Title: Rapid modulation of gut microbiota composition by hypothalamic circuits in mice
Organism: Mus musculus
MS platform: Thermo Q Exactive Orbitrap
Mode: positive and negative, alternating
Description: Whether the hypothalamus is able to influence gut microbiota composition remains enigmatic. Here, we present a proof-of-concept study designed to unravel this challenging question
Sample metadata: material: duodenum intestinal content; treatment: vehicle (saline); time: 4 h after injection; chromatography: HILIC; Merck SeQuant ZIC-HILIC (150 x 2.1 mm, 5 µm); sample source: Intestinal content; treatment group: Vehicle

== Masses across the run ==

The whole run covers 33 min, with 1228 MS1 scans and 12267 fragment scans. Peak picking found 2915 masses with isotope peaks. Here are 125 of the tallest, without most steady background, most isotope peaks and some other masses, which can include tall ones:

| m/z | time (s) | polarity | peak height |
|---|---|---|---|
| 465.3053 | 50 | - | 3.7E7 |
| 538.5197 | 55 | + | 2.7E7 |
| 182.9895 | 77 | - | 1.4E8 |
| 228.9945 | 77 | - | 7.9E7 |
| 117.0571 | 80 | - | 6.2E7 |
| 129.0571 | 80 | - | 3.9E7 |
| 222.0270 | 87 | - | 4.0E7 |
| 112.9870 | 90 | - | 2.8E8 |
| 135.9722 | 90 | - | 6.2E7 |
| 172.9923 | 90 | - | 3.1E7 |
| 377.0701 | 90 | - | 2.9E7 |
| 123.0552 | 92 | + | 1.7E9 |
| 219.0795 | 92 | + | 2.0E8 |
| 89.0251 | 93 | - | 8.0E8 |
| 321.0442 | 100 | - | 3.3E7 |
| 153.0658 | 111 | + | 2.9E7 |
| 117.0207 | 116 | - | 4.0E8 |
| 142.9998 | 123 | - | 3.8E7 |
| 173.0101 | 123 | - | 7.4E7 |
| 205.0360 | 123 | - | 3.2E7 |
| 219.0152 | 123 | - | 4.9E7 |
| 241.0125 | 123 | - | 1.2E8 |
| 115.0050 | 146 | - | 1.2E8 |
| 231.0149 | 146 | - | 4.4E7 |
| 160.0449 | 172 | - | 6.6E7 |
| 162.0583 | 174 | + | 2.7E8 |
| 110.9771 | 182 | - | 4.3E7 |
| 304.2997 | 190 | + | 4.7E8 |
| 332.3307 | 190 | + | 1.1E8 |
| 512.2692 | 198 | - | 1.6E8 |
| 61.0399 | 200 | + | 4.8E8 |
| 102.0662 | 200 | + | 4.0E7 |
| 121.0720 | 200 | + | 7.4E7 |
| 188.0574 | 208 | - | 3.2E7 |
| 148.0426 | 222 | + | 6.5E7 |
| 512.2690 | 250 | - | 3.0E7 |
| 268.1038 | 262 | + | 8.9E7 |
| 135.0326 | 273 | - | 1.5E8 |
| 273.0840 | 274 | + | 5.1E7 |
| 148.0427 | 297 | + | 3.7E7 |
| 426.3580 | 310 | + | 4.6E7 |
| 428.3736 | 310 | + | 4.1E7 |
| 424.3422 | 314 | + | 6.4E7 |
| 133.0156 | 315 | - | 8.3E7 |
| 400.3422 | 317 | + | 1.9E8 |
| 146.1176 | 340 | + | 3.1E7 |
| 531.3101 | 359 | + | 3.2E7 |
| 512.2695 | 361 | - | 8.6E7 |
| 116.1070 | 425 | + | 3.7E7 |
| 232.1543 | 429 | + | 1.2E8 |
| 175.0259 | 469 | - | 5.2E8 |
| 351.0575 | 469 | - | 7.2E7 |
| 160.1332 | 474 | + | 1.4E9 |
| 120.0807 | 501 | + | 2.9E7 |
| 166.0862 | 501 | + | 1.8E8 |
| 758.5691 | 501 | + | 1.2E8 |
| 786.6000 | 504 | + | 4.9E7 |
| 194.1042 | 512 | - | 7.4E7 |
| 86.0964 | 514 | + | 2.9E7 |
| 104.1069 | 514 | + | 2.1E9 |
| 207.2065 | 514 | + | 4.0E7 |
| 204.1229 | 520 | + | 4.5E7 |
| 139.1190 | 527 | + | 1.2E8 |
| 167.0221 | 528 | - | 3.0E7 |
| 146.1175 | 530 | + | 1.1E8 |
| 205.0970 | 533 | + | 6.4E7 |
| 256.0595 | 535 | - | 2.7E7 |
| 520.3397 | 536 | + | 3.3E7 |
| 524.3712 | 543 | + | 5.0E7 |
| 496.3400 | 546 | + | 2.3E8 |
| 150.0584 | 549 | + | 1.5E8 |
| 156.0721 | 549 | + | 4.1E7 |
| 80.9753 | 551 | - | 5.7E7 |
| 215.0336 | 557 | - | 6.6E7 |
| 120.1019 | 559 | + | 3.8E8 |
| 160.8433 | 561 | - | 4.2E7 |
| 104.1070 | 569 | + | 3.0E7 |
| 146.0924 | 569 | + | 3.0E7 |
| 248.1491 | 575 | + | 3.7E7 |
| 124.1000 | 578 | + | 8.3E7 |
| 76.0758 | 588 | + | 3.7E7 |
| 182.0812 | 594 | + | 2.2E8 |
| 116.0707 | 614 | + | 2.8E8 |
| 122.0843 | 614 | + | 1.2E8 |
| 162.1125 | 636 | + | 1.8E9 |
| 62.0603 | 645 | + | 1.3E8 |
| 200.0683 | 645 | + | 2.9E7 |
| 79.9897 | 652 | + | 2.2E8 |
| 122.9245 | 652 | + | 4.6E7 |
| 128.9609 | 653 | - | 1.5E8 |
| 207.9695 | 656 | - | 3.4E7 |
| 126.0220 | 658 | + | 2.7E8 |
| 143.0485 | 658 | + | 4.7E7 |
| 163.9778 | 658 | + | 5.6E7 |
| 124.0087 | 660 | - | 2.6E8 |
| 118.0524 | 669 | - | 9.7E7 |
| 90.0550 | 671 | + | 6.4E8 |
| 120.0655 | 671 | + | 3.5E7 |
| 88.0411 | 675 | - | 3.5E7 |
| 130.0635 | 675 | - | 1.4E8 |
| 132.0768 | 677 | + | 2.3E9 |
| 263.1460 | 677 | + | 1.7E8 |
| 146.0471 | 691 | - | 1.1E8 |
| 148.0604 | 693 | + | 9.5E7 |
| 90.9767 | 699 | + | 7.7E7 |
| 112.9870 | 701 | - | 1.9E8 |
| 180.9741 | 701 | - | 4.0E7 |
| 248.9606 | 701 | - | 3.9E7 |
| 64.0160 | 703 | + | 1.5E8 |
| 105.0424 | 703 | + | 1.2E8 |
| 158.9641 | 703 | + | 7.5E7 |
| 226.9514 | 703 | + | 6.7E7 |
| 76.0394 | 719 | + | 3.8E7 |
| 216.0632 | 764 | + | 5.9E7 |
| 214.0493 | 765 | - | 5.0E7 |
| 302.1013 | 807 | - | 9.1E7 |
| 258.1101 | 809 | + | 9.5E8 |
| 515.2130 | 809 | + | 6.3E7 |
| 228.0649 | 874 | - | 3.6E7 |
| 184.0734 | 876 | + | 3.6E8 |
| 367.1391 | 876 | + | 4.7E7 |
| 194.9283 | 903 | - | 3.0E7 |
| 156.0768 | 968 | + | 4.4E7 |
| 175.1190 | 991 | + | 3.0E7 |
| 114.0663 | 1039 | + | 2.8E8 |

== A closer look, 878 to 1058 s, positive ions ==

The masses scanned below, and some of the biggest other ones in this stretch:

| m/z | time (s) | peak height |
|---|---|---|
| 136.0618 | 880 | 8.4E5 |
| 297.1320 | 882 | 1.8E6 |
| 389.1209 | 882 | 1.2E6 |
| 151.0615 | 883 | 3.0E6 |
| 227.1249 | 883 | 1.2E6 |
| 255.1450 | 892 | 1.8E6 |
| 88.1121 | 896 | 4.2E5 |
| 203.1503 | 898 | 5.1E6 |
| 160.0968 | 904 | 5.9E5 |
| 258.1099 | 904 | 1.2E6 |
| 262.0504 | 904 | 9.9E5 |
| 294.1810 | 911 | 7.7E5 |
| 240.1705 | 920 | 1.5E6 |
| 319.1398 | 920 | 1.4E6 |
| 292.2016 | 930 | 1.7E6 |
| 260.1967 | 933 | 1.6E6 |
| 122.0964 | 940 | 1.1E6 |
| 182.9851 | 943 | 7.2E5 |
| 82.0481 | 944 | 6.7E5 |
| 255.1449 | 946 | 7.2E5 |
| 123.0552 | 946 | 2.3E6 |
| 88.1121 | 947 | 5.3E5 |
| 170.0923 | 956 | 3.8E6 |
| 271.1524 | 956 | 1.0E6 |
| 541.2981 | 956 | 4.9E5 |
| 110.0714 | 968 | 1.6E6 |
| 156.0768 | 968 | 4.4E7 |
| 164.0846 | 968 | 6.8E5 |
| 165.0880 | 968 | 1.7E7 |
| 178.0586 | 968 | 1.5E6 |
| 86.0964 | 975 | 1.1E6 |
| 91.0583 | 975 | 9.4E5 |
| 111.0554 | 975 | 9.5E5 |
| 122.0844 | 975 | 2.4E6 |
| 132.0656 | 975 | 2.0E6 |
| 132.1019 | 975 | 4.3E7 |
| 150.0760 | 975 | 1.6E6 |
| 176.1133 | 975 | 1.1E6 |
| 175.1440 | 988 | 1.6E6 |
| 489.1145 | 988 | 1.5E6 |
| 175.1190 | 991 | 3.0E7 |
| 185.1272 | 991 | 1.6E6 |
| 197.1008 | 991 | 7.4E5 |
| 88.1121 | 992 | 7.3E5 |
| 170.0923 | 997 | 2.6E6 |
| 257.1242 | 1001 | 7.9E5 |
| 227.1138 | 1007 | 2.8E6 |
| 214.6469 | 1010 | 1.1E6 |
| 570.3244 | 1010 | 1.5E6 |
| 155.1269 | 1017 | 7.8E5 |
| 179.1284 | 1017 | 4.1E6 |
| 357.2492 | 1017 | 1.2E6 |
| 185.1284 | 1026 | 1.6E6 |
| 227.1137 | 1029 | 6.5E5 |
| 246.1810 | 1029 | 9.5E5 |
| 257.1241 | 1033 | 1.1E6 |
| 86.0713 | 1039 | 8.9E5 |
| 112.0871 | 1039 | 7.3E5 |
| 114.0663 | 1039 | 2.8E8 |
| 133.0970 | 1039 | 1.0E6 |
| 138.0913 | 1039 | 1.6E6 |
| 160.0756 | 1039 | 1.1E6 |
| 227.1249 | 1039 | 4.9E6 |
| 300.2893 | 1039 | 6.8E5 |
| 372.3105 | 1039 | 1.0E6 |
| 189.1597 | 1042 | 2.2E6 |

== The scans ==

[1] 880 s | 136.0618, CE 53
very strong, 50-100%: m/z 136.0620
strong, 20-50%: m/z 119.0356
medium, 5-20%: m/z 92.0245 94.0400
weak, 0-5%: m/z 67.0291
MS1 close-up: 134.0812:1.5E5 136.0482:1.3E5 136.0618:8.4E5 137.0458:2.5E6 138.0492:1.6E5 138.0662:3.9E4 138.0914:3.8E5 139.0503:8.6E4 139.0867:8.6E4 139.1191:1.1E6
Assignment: Ion formula C5H6N5+; adduct and structure open. Confidence 1.00. Likely class: Imidazopyrimidines.
Peak formulas, by exact mass:
- 67.0291 = C3H3N2+ (loss of C2H3N3)
- 92.0245 = C4H2N3+ (loss of CH4N2)
- 94.0400 = C4H4N3+ (loss of CH2N2)
- 119.0356 = C5H3N4+ (loss of NH3)
- 136.0620 = C5H6N5+ (precursor)

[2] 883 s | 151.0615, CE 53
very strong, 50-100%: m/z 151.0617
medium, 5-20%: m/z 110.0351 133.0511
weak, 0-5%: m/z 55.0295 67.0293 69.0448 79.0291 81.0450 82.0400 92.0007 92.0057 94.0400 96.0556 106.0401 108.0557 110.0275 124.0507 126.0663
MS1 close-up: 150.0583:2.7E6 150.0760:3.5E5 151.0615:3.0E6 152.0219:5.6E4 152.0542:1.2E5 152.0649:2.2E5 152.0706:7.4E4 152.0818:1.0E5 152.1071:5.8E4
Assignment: Ion formula C6H7N4O+; adduct and structure open. Confidence 1.00. Likely class: Imidazopyrimidines.
Peak formulas, by exact mass:
- 55.0295 = C2H3N2+ (loss of C4H4N2O)
- 67.0293 = C3H3N2+ (loss of C3H4N2O)
- 69.0448 = C3H5N2+ (loss of C3H2N2O)
- 79.0291 = C4H3N2+ (loss of C2H4N2O)
- 81.0450 = C4H5N2+ (loss of C2H2N2O)
- 82.0400 = C3H4N3+ (loss of C3H3NO)
- 92.0007 = C4N2O+•
- 94.0400 = C4H4N3+ (loss of C2H3NO)
- 96.0556 = C4H6N3+ (loss of C2HNO)
- 106.0401 = C5H4N3+ (loss of CH3NO)
- 108.0557 = C5H6N3+ (loss of HNCO)
- 110.0351 = C4H4N3O+ (loss of C2H3N)
- 124.0507 = C5H6N3O+ (loss of HCN)
- 133.0511 = C6H5N4+ (loss of H2O)
- 151.0617 = C6H7N4O+ (precursor)

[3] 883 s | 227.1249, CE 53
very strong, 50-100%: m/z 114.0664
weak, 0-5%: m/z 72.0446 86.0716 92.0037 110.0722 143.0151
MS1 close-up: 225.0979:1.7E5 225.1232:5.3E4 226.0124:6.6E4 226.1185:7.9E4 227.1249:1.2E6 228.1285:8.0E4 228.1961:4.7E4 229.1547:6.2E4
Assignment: Ion formula C8H15N6O2+; adduct and structure open. Confidence 0.99.
Peak formulas, by exact mass:
- 114.0664 = C4H8N3O+

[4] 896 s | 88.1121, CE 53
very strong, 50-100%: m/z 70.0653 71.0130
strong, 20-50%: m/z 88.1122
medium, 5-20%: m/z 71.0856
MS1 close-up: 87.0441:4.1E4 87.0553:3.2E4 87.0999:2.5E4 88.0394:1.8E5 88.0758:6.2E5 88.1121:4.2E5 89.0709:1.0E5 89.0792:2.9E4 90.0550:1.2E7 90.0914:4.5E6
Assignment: Ion formula C5H14N+; adduct and structure open. The spectrum may be mixed.

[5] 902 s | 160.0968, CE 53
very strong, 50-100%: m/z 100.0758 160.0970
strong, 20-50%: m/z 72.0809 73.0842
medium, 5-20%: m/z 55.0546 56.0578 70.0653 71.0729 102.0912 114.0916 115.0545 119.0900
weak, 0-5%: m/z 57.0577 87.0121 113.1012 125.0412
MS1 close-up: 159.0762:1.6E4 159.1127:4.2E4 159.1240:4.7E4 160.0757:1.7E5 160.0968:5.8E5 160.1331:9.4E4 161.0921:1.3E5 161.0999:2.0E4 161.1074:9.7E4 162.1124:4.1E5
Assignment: Ion formula C7H14NO3+; adduct and structure open. Confidence 0.99.
Peak formulas, by exact mass:
- 55.0546 = C4H7+
- 70.0653 = C4H8N+ (loss of C3H6O3)
- 72.0809 = C4H10N+ (loss of C3H4O3)
- 100.0758 = C5H10NO+ (loss of C2H4O2)
- 102.0912 = C5H12NO+ (loss of C2H2O2)
- 114.0916 = C6H12NO+ (loss of CH2O2)
- 160.0970 = C7H14NO3+ (precursor)

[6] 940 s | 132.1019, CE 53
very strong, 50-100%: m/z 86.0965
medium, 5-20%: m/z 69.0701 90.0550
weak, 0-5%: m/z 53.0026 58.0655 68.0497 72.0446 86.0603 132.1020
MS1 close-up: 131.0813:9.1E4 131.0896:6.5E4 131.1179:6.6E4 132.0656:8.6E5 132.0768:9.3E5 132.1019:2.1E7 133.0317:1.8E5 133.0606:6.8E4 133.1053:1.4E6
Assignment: Tentatively Leucine, CC(C)CC(N)C(=O)O or a related isomer (C6H13NO2, [M+H]+). Confidence 0.55. Likely class: Carboxylic acids and derivatives.
Peak formulas, by exact mass:
- 69.0701 = C5H9+ (loss of CH5NO2)
- 86.0965 = C5H12N+ (loss of CH2O2)
- 90.0550 = C3H8NO2+ (loss of C3H6)
- 132.1020 = C6H14NO2+ (precursor)

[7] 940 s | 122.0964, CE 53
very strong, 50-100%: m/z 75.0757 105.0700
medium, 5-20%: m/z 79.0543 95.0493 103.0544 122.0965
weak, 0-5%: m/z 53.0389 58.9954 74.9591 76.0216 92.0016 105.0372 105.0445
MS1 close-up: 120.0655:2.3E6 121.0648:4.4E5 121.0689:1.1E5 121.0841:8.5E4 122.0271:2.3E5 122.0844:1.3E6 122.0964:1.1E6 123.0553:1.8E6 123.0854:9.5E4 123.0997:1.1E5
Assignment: Ion formula C8H12N+; adduct and structure open. Some main peaks are unassigned, so the spectrum may be mixed. The spectrum may be mixed.

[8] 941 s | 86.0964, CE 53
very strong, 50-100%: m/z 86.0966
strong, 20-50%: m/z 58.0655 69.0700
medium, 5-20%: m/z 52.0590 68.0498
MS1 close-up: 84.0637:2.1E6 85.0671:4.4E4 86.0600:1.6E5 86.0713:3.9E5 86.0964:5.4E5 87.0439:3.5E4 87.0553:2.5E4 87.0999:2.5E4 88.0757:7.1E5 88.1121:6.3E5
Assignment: Likely formula C5H11N ([M+H]+, ion C5H12N+). Confidence 0.83. The spectrum may be mixed.
Chance of each structure for C5H11N [M+H]+:
- Piperidine, C1CCNCC1, p=0.17
- 2-ethyl-3-methylaziridine, CCC1NC1C, p=0.12
- 2-propylaziridine, CCCC1CN1, p=0.04
- other, p=0.67
Peak formulas, by exact mass:
- 58.0655 = C3H8N+ (loss of C2H4)
- 69.0700 = C5H9+ (loss of NH3)
- 86.0966 = C5H12N+ (precursor)

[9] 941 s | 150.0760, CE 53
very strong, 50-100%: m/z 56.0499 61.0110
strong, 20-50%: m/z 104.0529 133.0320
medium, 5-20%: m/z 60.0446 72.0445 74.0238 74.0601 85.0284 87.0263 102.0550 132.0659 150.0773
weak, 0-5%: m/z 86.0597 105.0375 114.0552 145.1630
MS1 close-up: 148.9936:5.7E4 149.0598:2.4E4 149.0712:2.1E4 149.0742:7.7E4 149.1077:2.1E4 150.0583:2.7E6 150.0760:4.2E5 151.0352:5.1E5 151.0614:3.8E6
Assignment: Likely formula C5H11NO4 ([M+H]+, ion C5H12NO4+). Some main peaks are unassigned, so the spectrum may be mixed. The spectrum may be mixed.

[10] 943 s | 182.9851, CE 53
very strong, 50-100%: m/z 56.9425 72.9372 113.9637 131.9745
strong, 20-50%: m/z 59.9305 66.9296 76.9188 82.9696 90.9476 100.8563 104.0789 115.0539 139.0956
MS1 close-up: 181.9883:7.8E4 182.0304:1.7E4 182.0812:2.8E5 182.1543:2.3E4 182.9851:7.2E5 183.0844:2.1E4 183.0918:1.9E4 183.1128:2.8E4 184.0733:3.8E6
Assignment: Reads as inorganic or metal-containing ion. Confidence 0.65.

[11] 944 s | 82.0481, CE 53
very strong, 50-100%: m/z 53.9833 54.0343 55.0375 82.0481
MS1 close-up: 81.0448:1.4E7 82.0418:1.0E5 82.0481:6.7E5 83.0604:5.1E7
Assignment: Ion formula C4H5N2+; adduct and structure open. What was isolated is the M+1 isotope of that ion.

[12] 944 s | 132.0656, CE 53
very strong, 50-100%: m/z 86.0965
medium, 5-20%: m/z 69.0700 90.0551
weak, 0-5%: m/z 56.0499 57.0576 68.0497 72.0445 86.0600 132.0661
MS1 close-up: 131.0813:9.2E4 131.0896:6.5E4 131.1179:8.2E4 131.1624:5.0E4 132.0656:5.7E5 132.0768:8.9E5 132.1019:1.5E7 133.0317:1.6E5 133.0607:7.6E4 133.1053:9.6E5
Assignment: Ion formula C5H10NO3+; adduct and structure open. Some main peaks are unassigned, so the spectrum may be mixed. The spectrum may be mixed.

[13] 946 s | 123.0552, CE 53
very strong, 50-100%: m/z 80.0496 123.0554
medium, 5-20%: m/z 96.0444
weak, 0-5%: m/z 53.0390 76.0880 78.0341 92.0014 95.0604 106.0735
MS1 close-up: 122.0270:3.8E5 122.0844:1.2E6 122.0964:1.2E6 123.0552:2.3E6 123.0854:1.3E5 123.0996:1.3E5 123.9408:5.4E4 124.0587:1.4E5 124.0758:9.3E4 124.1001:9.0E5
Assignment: Tentatively Nicotinamide, NC(=O)c1cccnc1 (C6H6N2O, [M+H]+). Confidence 0.64. Likely class: Pyridines and derivatives.
Chance of each structure for C6H6N2O [M+H]+:
- Nicotinamide, NC(=O)c1cccnc1, p=0.64
- other, p=0.36
Peak formulas, by exact mass:
- 53.0390 = C4H5+ (loss of C2H2N2O)
- 78.0341 = C5H4N+ (loss of CH3NO)
- 80.0496 = C5H6N+ (loss of HNCO)
- 95.0604 = C5H7N2+ (loss of CO)
- 96.0444 = C5H6NO+ (loss of HCN)
- 123.0554 = C6H7N2O+ (precursor)

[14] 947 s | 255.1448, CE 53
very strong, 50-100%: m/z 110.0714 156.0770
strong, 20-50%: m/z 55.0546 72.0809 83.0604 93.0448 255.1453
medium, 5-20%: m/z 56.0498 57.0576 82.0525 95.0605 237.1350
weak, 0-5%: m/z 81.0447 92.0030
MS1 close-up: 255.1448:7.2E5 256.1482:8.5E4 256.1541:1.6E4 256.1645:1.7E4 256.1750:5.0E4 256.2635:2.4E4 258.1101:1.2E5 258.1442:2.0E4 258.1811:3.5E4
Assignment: Likely valylhistidine, CC(C)C(N)C(=O)NC(Cc1cnc[nH]1)C(=O)O or a close isomer (C11H18N4O3, [M+H]+). Confidence 0.73. Likely class: Carboxylic acids and derivatives.
Peak formulas, by exact mass:
- 55.0546 = C4H7+
- 56.0498 = C3H6N+
- 72.0809 = C4H10N+
- 83.0604 = C4H7N2+
- 93.0448 = C5H5N2+
- 95.0605 = C5H7N2+
- 110.0714 = C5H8N3+
- 156.0770 = C6H10N3O2+ (loss of C5H9NO)
- 237.1350 = C11H17N4O2+ (loss of H2O)
- 255.1453 = C11H19N4O3+ (precursor)

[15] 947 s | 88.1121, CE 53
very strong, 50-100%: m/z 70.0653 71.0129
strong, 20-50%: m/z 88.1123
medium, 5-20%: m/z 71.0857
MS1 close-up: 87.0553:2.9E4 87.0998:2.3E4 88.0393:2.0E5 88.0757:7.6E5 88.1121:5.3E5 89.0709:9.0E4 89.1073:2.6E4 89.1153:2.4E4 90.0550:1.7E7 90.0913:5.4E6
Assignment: Ion formula C5H14N+; adduct and structure open. The spectrum may be mixed.

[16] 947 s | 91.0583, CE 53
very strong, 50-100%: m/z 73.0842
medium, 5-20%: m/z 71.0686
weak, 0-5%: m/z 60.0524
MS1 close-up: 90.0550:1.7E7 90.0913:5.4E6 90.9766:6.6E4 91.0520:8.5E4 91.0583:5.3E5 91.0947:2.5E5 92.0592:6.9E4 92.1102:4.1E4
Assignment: Ion formula C3H8NO2+; adduct and structure open. What was isolated is the M+1 isotope of that ion.

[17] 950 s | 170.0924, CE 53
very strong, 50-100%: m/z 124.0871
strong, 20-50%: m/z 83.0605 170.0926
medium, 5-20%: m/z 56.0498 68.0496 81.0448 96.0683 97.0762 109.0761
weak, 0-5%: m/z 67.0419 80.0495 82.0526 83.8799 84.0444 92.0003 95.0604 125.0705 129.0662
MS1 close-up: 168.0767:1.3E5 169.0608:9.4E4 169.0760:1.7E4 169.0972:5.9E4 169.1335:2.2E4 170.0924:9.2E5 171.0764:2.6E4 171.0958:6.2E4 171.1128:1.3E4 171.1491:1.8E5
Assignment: Likely 1-Methyl-L-histidine, Cn1cnc(CC(N)C(=O)O)c1 (C7H11N3O2, [M+H]+). Confidence 0.88. Likely class: Carboxylic acids and derivatives.
Chance of each structure for C7H11N3O2 [M+H]+:
- 1-Methyl-L-histidine, Cn1cnc(CC(N)C(=O)O)c1, p=0.88
- other, p=0.12
Peak formulas, by exact mass:
- 56.0498 = C3H6N+
- 68.0496 = C4H6N+
- 81.0448 = C4H5N2+ (loss of C3H7NO2)
- 83.0605 = C4H7N2+ (loss of C3H5NO2)
- 97.0762 = C5H9N2+ (loss of C2H3NO2)
- 109.0761 = C6H9N2+ (loss of CH3NO2)
- 124.0871 = C6H10N3+ (loss of CH2O2)
- 170.0926 = C7H12N3O2+ (precursor)

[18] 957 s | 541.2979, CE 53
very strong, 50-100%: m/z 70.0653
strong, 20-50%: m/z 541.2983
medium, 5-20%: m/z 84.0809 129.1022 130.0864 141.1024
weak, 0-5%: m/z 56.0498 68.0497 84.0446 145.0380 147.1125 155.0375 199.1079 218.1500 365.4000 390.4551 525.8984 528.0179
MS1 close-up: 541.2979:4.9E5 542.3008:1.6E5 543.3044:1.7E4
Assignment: Ion formula C24H41N6O8+; adduct and structure open. Confidence 1.00. Likely class: Polypeptides.
Peak formulas, by exact mass:
- 70.0653 = C4H8N+
- 84.0809 = C5H10N+
- 129.1022 = C6H13N2O+
- 130.0864 = C6H12NO2+
- 141.1024 = C7H13N2O+
- 147.1125 = C6H15N2O2+
- 541.2983 = C24H41N6O8+ (precursor)

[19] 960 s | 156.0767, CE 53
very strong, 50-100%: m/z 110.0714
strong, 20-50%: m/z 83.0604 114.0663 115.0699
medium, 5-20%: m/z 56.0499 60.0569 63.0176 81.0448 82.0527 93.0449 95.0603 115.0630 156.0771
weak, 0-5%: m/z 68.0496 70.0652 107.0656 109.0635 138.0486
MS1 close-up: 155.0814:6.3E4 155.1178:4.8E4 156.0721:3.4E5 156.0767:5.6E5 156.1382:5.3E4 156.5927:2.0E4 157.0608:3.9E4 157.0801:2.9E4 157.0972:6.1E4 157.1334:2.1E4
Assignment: Likely histidine, NC(Cc1c[nH]cn1)C(=O)O or a close isomer (C6H9N3O2, [M+H]+). Confidence 0.70. Likely class: Carboxylic acids and derivatives.
Chance of each structure for C6H9N3O2 [M+H]+:
- histidine, NC(Cc1c[nH]cn1)C(=O)O, p=0.32
- [1-amino-2-(1H-imidazol-5-yl)ethyl] formate, NC(Cc1cnc[nH]1)OC=O, p=0.05
- other, p=0.63
Peak formulas, by exact mass:
- 56.0499 = C3H6N+
- 70.0652 = C4H8N+ (loss of C2H2N2O2)
- 81.0448 = C4H5N2+ (loss of C2H5NO2)
- 83.0604 = C4H7N2+ (loss of C2H3NO2)
- 93.0449 = C5H5N2+ (loss of CH5NO2)
- 95.0603 = C5H7N2+ (loss of CH3NO2)
- 110.0714 = C5H8N3+ (loss of CH2O2)
- 114.0663 = C4H8N3O+ (loss of C2H2O)
- 156.0771 = C6H10N3O2+ (precursor)

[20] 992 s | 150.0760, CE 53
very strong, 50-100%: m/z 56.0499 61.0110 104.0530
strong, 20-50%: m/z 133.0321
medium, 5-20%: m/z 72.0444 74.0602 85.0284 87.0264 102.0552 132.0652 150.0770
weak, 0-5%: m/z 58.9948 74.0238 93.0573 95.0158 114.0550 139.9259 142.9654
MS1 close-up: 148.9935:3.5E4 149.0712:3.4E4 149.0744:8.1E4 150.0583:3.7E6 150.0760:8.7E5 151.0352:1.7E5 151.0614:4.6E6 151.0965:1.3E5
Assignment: Likely formula C5H11NO4 ([M+H]+, ion C5H12NO4+). Some main peaks are unassigned, so the spectrum may be mixed. The spectrum may be mixed.

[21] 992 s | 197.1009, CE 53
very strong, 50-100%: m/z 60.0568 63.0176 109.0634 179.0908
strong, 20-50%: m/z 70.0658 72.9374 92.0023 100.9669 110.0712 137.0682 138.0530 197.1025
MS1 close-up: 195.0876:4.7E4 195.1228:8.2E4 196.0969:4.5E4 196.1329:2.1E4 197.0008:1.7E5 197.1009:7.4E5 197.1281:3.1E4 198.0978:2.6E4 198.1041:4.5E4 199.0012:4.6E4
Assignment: Ion formula C6H14N4NaO2+; adduct and structure open. A better scan would help confirm this. Confidence 0.97.
Chance of each structure for C6H14N4O2 [M+Na]+:
- Arginine, NC(N)=NCCCC(N)C(=O)O, p=0.29
- other, p=0.71
Peak formulas, by exact mass:
- 70.0658 = C4H8N+
- 110.0712 = C5H8N3+
- 137.0682 = C5H10N2NaO+ (loss of CH4N2O)
- 138.0530 = C5H9NNaO2+ (loss of CH5N3)
- 179.0908 = C6H12N4NaO+ (loss of H2O)
- 197.1025 = C6H14N4NaO2+ (precursor)

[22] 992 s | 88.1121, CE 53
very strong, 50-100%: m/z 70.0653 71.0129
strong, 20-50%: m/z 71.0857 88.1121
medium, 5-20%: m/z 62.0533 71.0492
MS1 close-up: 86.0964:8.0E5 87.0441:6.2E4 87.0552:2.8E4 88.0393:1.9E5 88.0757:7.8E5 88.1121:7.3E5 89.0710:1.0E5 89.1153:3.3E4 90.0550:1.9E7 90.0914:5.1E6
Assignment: Ion formula C5H14N+; adduct and structure open. The spectrum may be mixed.

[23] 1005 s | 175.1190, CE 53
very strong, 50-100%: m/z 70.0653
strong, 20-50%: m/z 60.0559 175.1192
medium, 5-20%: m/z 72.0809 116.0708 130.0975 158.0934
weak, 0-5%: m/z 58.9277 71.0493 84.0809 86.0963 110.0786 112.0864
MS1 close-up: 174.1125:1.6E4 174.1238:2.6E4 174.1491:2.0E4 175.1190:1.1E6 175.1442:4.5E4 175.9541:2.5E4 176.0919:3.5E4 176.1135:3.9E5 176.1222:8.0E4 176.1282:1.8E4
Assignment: [M+H]+ of Arginine (C6H14N4O2); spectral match. N=C(N)NCCCC(N)C(=O)O. Belongs to Organic acids and derivatives / Carboxylic acids and derivatives.
Peak formulas, by exact mass:
- 70.0653 = C4H8N+
- 71.0493 = C4H7O+
- 72.0809 = C4H10N+
- 112.0864 = C5H10N3+ (loss of CH5NO2)
- 116.0708 = C5H10NO2+ (loss of CH5N3)
- 130.0975 = C5H12N3O+ (loss of CH3NO)
- 158.0934 = C6H12N3O2+ (loss of NH3)
- 175.1192 = C6H15N4O2+ (precursor)

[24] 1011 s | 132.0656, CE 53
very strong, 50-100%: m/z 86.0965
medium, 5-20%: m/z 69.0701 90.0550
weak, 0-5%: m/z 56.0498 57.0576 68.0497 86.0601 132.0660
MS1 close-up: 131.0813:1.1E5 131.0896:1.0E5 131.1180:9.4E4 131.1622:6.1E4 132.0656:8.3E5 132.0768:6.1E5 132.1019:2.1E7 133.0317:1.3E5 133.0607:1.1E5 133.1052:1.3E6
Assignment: Ion formula C5H10NO3+; adduct and structure open. Some main peaks are unassigned, so the spectrum may be mixed. The spectrum may be mixed.

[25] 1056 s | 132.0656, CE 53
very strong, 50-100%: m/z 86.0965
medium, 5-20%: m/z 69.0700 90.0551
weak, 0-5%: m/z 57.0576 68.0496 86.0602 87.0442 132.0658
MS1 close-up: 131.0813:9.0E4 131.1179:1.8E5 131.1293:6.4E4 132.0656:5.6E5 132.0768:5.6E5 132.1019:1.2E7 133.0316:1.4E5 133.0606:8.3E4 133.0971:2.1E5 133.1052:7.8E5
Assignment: Ion formula C5H10NO3+; adduct and structure open. Some main peaks are unassigned, so the spectrum may be mixed. The spectrum may be mixed.

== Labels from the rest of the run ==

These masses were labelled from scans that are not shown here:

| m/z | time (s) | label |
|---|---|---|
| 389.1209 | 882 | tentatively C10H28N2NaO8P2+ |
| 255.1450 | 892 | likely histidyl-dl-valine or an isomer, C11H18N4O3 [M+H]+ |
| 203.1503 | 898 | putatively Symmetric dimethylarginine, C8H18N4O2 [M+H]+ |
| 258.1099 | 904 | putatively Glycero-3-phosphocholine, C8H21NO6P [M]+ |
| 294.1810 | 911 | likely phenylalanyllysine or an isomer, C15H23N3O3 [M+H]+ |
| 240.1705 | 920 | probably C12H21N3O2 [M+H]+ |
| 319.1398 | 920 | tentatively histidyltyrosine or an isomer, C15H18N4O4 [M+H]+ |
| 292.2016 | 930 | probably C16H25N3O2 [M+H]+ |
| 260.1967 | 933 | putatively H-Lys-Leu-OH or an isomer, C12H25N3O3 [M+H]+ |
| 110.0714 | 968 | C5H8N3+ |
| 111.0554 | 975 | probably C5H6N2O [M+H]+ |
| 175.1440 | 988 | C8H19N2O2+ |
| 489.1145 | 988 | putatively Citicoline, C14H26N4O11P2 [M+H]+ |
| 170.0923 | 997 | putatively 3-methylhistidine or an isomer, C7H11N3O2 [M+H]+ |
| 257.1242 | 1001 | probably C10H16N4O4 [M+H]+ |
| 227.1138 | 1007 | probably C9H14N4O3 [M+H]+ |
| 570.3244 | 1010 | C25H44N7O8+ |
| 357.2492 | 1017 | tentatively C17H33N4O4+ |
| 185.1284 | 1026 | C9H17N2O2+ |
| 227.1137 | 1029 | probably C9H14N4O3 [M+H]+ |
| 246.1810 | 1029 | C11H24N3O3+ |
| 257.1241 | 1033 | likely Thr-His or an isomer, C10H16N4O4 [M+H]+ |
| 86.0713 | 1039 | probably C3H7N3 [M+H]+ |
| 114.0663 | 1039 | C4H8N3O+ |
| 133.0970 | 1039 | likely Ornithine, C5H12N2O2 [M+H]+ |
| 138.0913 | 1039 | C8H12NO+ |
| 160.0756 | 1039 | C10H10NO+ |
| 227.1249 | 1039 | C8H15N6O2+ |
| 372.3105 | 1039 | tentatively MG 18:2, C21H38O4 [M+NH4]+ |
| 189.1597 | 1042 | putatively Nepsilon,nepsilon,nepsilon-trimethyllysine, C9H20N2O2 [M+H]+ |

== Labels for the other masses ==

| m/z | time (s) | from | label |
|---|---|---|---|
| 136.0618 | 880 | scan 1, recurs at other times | C5H6N5+ (perhaps background, or a peak's tail) |
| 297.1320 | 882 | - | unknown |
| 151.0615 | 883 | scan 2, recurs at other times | C6H7N4O+ (perhaps background, or a peak's tail) |
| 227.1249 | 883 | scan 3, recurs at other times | C8H15N6O2+ (perhaps background, or a peak's tail) |
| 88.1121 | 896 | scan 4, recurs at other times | probably C5H14N+ (the spectrum may be mixed) (perhaps background, or a peak's tail) |
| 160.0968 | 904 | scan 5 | C7H14NO3+ |
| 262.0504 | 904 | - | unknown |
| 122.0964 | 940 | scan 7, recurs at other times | probably C8H12N+ (the spectrum may be mixed) (perhaps background, or a peak's tail) |
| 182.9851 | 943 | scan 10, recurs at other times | probably an inorganic or metal-containing ion (perhaps background, or a peak's tail) |
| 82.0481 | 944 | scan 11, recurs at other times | perhaps an isotope peak of C4H5N2+ (perhaps background, or a peak's tail) |
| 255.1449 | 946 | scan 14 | likely valylhistidine or an isomer, C11H18N4O3 [M+H]+ |
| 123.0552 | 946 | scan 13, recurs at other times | tentatively Nicotinamide, C6H6N2O [M+H]+ (perhaps background, or a peak's tail) |
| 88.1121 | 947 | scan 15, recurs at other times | probably C5H14N+ (the spectrum may be mixed) (perhaps background, or a peak's tail) |
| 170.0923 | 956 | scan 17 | likely 1-Methyl-L-histidine, C7H11N3O2 [M+H]+ |
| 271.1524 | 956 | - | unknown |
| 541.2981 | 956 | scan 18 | C24H41N6O8+ |
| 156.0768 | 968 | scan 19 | likely histidine or an isomer, C6H9N3O2 [M+H]+ |
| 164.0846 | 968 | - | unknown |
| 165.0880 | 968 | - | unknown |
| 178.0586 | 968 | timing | probably [M+Na]+ of the molecule that gives 156.0768 (likely histidine or an isomer) |
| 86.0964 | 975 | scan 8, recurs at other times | probably C5H11N [M+H]+ (the spectrum may be mixed) (perhaps background, or a peak's tail) |
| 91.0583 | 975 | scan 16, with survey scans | probably an isotope peak of 90.0550 |
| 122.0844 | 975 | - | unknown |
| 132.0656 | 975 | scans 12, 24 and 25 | probably C5H10NO3+ (the spectrum may be mixed) |
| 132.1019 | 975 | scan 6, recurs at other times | tentatively Leucine or an isomer, C6H13NO2 [M+H]+ (perhaps background, or a peak's tail) |
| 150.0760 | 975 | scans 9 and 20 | probably C5H11NO4 [M+H]+ (the spectrum may be mixed) |
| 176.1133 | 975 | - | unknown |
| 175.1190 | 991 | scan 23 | putatively Arginine, C6H14N4O2 [M+H]+ |
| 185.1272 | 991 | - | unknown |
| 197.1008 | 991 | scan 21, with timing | probably [M+Na]+ of the molecule that gives 175.1190 (putatively Arginine) |
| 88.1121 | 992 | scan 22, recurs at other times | probably C5H14N+ (the spectrum may be mixed) (perhaps background, or a peak's tail) |
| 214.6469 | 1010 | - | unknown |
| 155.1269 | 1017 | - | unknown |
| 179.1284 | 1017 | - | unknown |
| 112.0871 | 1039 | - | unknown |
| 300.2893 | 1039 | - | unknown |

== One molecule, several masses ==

- At 968 s, 2 masses probably come from one molecule, likely histidine or an isomer (C6H9N3O2): 156.0768 [M+H]+ and 178.0586 [M+Na]+.
- At 991 s, 2 masses probably come from one molecule, putatively Arginine (C6H14N4O2): 175.1190 [M+H]+ and 197.1008 [M+Na]+.